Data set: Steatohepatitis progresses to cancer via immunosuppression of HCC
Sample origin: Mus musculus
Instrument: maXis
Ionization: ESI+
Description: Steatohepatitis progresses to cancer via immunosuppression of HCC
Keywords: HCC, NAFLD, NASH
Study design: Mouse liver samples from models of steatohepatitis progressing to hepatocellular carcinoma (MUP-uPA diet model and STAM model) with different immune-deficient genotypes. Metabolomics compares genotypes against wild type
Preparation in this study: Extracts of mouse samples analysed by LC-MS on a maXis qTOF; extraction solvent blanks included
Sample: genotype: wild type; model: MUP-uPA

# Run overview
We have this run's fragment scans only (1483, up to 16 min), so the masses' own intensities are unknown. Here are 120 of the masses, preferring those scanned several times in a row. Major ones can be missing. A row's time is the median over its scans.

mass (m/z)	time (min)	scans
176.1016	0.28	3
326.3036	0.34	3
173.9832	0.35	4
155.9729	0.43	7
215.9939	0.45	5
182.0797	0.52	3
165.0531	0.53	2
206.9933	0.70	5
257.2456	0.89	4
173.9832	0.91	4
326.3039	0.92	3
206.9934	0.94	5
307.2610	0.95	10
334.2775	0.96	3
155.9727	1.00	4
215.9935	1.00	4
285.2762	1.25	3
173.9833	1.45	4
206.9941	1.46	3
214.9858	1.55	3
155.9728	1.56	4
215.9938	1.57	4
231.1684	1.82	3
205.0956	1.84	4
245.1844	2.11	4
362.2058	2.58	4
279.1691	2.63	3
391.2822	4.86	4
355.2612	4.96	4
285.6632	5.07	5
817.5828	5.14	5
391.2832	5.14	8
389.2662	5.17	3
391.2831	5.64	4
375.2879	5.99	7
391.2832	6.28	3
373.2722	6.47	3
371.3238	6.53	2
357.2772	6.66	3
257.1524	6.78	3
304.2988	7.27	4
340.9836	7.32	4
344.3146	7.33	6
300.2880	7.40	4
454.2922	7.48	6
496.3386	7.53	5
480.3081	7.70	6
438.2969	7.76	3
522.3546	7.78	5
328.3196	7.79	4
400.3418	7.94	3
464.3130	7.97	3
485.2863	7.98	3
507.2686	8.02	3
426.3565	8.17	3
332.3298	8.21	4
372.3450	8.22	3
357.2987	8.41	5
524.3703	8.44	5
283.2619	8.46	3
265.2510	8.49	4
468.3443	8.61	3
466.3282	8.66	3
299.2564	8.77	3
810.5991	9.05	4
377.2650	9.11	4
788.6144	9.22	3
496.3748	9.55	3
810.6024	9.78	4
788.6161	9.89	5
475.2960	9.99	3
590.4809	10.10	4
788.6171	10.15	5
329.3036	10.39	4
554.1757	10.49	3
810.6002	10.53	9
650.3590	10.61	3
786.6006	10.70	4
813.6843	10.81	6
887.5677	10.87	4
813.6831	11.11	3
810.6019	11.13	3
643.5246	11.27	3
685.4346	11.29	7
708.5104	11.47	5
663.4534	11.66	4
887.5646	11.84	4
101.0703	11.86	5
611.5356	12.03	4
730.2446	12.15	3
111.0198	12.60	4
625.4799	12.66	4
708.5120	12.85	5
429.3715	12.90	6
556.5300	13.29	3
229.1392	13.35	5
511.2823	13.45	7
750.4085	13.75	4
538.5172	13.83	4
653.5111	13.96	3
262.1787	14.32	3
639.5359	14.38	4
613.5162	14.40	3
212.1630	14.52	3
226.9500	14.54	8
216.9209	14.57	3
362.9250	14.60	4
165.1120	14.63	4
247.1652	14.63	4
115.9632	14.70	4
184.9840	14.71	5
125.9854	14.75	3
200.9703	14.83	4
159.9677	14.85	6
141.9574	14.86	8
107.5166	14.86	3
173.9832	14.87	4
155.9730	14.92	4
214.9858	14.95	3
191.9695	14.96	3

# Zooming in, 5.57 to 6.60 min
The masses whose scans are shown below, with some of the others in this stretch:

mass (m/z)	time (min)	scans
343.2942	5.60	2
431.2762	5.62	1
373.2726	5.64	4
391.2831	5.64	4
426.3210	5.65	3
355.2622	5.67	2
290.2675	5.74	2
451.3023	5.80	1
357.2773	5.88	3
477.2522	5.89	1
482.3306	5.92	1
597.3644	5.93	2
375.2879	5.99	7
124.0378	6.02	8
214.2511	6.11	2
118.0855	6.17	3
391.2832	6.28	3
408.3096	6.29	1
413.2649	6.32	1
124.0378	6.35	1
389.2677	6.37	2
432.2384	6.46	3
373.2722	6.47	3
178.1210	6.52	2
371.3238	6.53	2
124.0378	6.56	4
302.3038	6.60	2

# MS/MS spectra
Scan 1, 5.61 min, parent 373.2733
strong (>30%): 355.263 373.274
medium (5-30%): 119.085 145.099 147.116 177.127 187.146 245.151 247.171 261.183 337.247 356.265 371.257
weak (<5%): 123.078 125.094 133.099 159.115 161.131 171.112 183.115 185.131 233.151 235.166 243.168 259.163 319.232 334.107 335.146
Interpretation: Ion formula C24H37O3+; adduct and structure open. Class: Steroids and steroid derivatives. May be an in-source fragment.
Assigned peaks:
  119.085 = C9H11+
  147.116 = C11H15+
  161.131 = C12H17+
  177.127 = C12H17O+
  183.115 = C14H15+
  187.146 = C14H19+
  247.171 = C16H23O2+
  261.183 = C17H25O2+
  355.263 = C24H35O2+ (H2O lost)
  373.274 = C24H37O3+ precursor

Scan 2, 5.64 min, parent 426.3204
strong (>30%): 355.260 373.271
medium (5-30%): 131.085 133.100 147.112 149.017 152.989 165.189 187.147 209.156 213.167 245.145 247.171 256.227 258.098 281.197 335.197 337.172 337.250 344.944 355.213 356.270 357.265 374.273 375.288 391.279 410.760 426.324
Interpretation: [M+NH4]+ of C24H40O5; a weak lead is cholic acid, CC(CCC(=O)O)C1CCC2C3C(O)CC4CC(O)CCC4(C)C3CC(O)C12C or something close to it. Class: Steroids and steroid derivatives.
Assigned peaks:
  131.085 = C10H11+
  133.100 = C10H13+
  187.147 = C14H19+
  256.227 = C15H30NO2+
  337.250 = C24H33O+
  355.260 = C24H35O2+
  373.271 = C24H37O3+ (2 H2O + NH3 lost)
  426.324 = C24H44NO5+ precursor

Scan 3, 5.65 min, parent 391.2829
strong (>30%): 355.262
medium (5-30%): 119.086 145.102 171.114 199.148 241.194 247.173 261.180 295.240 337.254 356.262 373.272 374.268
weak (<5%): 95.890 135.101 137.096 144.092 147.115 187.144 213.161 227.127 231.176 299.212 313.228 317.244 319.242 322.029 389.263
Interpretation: Comes out with scan 2, and together they fit one molecule, C24H40O5, as [M+NH4]+ there and [M+H-H2O]+ here. That would make the ion C24H39O4+.
Assigned peaks:
  119.086 = C9H11+
  145.102 = C11H13+
  199.148 = C15H19+
  241.194 = C18H25+
  295.240 = C22H31+
  337.254 = C24H33O+ (3 H2O lost)
  355.262 = C24H35O2+ (2 H2O lost)
  373.272 = C24H37O3+ (H2O lost)

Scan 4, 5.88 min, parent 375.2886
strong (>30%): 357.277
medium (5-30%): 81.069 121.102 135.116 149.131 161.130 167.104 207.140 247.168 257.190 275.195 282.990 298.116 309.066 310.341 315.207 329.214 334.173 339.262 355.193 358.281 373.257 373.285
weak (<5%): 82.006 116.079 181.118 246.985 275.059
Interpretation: Ion formula C24H39O3+; adduct and structure open. Class: Steroids and steroid derivatives.
Assigned peaks:
  81.069 = C6H9+
  121.102 = C9H13+
  135.116 = C10H15+
  149.131 = C11H17+
  207.140 = C13H19O2+
  247.168 = C16H23O2+
  257.190 = C18H25O+
  357.277 = C24H37O2+ (H2O lost)

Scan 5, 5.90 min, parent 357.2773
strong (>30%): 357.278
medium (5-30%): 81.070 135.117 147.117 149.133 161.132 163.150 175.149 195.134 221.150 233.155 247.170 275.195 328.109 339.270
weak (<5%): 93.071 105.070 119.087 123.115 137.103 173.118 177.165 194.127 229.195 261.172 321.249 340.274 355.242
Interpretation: Ion formula C24H37O2+; adduct and structure open.
Assigned peaks:
  81.070 = C6H9+
  93.071 = C7H9+
  105.070 = C8H9+
  119.087 = C9H11+
  123.115 = C9H15+
  135.117 = C10H15+
  147.117 = C11H15+
  149.133 = C11H17+
  161.132 = C12H17+
  175.149 = C13H19+
  177.165 = C13H21+
  229.195 = C17H25+
  233.155 = C15H21O2+
  247.170 = C16H23O2+
  339.270 = C24H35O+ (H2O lost)
  357.278 = C24H37O2+ precursor

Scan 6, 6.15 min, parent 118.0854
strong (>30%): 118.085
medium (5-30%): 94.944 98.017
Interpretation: Ion formula C5H12NO2+; adduct and structure open. This scan alone may not settle the call.

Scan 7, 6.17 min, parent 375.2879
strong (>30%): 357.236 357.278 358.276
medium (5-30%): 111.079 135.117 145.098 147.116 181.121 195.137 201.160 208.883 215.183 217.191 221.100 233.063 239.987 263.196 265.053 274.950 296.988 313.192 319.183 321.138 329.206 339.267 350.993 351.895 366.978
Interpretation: Ion formula C24H39O3+; adduct and structure open. Much of the strong signal is not assigned to this ion.

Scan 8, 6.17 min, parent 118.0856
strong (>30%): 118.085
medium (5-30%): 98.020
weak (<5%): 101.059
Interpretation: Tentative composition C5H12NO2+. This scan alone may not settle the call.

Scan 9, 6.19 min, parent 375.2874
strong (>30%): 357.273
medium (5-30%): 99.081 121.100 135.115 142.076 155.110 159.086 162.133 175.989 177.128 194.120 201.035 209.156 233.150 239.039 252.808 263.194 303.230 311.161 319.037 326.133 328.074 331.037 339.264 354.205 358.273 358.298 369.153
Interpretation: Ion formula C24H39O3+; adduct and structure open. This scan alone may not settle the call.

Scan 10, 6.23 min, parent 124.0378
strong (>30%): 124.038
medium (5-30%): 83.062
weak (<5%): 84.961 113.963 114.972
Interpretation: Ion formula C6H6NO2+; adduct and structure open. This scan alone may not settle the call.

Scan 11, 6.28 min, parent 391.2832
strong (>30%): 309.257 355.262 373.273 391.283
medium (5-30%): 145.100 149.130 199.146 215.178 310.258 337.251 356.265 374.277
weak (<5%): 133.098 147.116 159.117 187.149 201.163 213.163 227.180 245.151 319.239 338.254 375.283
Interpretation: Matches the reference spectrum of 12-Ketolithocholic acid. Formula C24H38O4, ion [M+H]+, structure CC(CCC(=O)O)C1CCC2C3CCC4CC(O)CCC4(C)C3CC(=O)C12C. Class: Lipids and lipid-like molecules / Steroids and steroid derivatives.
Assigned peaks:
  145.100 = C11H13+
  201.163 = C15H21+
  213.163 = C16H21+
  215.178 = C16H23+
  227.180 = C17H23+
  309.257 = C23H33+
  319.239 = C24H31+
  337.251 = C24H33O+ (3 H2O lost)
  355.262 = C24H35O2+ (2 H2O lost)
  373.273 = C24H37O3+ (H2O lost)
  391.283 = C24H39O4+ precursor

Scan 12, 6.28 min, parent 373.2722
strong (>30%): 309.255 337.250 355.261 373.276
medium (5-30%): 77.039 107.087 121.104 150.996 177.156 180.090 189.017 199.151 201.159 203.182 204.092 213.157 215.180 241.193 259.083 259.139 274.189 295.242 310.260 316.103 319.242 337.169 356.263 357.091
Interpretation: Tentative composition C24H37O3+.
Assigned peaks:
  77.039 = C6H5+
  107.087 = C8H11+
  215.180 = C16H23+
  241.193 = C18H25+
  295.242 = C22H31+ (C2H6O3 lost)
  309.255 = C23H33+ (CH2O2 + H2O lost)
  319.242 = C24H31+ (3 H2O lost)
  337.250 = C24H33O+ (2 H2O lost)
  355.261 = C24H35O2+ (H2O lost)
  373.276 = C24H37O3+ precursor

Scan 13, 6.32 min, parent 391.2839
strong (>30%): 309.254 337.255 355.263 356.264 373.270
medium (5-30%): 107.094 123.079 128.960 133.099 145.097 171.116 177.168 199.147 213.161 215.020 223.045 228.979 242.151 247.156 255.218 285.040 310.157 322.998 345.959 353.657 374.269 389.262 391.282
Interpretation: Ion formula C24H39O4+; adduct and structure open. Much of the strong signal is not assigned to this ion.

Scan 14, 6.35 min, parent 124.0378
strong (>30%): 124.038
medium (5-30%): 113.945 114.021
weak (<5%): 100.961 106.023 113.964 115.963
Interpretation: Reads as inorganic or metal-containing ion. This scan alone may not settle the call.

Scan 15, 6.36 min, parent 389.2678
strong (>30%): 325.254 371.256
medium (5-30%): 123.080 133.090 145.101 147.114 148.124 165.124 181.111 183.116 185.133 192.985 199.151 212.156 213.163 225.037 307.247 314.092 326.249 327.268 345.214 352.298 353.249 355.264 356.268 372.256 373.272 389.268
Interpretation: Ion formula C24H37O4+; adduct and structure open.
Assigned peaks:
  123.080 = C8H11O+
  145.101 = C11H13+
  183.116 = C14H15+
  185.133 = C14H17+
  213.163 = C16H21+
  325.254 = C23H33O+ (CH2O2 + H2O lost)
  327.268 = C23H35O+ (CH2O3 lost)
  353.249 = C24H33O2+ (2 H2O lost)
  371.256 = C24H35O3+ (H2O lost)
  389.268 = C24H37O4+ precursor
Ranked candidates for C24H36O4 [M+H]+:
  3,12-Diketocholanic acid, CC(CCC(=O)O)C1CCC2C3CCC4CC(=O)CCC4(C)C3CC(=O)C12C 11%
  3alpha-Hydroxy-12-oxo-5beta-chol-8-en-24-oic Acid, CC(CCC(=O)O)C1CCC2C3=C(CC(=O)C21C)C1(C)CCC(O)CC1CC3 5%
  7,12-Dioxo-5beta-cholan-24-oic acid, CC(CCC(=O)O)C1CCC2C3C(=O)CC4CCCCC4(C)C3CC(=O)C12C 3%
  not listed 81%

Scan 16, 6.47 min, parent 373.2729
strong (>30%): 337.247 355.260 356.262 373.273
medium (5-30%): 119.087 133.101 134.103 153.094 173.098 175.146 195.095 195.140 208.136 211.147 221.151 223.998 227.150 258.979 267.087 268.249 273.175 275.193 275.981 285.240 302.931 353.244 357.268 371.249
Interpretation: Tentative composition C24H37O3+.

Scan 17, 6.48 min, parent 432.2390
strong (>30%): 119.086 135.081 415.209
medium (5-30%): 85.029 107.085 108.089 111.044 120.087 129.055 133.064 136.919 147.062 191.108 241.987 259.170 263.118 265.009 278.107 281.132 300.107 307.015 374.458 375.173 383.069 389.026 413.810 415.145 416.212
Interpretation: Tentative composition C24H34NO6+.
Assigned peaks:
  85.029 = C4H5O2+
  107.085 = C8H11+
  111.044 = C6H7O2+
  119.086 = C9H11+
  129.055 = C6H9O3+
  133.064 = C9H9O+
  135.081 = C9H11O+
  191.108 = C12H15O2+
  259.170 = C17H23O2+
  415.209 = C24H31O6+ (NH3 lost)

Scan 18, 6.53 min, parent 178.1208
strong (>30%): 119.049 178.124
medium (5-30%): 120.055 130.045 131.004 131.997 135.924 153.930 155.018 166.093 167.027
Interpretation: Tentative composition C11H16NO+. This scan alone may not settle the call.

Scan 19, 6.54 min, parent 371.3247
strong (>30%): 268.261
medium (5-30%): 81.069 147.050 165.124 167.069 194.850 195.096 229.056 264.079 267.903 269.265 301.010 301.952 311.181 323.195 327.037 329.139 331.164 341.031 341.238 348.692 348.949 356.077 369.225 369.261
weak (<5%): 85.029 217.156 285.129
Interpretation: Ion formula C21H43N2O3+; adduct and structure open. This scan alone may not settle the call.
Assigned peaks:
  81.069 = C6H9+
  85.029 = C4H5O2+
  165.124 = C6H17N2O3+
  167.069 = C9H11O3+
  217.156 = C10H21N2O3+
  268.261 = C17H34NO+

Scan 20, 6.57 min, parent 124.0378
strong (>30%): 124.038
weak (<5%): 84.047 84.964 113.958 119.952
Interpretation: Tentative composition C6H6NO2+. This scan alone may not settle the call.

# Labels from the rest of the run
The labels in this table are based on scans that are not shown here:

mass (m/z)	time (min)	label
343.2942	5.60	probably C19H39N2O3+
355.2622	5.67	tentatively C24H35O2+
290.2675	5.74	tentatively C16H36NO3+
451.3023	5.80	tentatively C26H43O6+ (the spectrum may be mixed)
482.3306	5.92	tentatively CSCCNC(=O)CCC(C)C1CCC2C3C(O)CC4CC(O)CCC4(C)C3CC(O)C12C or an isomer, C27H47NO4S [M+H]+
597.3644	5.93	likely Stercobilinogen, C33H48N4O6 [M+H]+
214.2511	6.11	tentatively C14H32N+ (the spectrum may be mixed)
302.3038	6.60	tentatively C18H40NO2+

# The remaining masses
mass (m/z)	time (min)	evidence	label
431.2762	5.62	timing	probably [M+Na]+ of the molecule that gives 426.3210 (tentatively cholic acid or an isomer)
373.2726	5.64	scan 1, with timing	probably [M+H-2H2O]+ of the molecule that gives 426.3210 (tentatively cholic acid or an isomer)
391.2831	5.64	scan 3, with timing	probably [M+H-H2O]+ of the molecule that gives 426.3210 (tentatively cholic acid or an isomer)
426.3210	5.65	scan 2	tentatively cholic acid or an isomer, C24H40O5 [M+NH4]+
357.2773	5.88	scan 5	C24H37O2+
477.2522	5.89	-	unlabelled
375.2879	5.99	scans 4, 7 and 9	C24H39O3+
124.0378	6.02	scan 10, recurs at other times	probably C6H6NO2+ (perhaps background, or a peak's tail)
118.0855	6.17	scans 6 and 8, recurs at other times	probably C5H12NO2+ (perhaps background, or a peak's tail)
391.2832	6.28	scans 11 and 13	putatively 12-Ketolithocholic acid, C24H38O4 [M+H]+
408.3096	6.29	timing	probably [M+NH4]+ of the molecule that gives 391.2832 (putatively 12-Ketolithocholic acid)
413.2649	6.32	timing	probably [M+Na]+ of the molecule that gives 391.2832 (putatively 12-Ketolithocholic acid)
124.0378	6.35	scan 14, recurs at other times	probably an inorganic or metal-containing ion (perhaps background, or a peak's tail)
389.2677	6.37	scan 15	C24H37O4+
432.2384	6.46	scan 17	tentatively C24H34NO6+
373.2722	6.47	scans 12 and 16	tentatively C24H37O3+
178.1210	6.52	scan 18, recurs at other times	tentatively C11H16NO+ (perhaps background, or a peak's tail)
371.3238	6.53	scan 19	probably C21H43N2O3+
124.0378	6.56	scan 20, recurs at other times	tentatively C6H6NO2+ (perhaps background, or a peak's tail)

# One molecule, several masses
- At 5.65 min, 4 masses probably come from one molecule, tentatively cholic acid or an isomer (C24H40O5): 426.3210 [M+NH4]+, 431.2762 [M+Na]+, 391.2831 [M+H-H2O]+ and 373.2726 [M+H-2H2O]+.
- At 6.28 min, 3 masses probably come from one molecule, putatively 12-Ketolithocholic acid (C24H38O4): 391.2832 [M+H]+, 413.2649 [M+Na]+ and 408.3096 [M+NH4]+.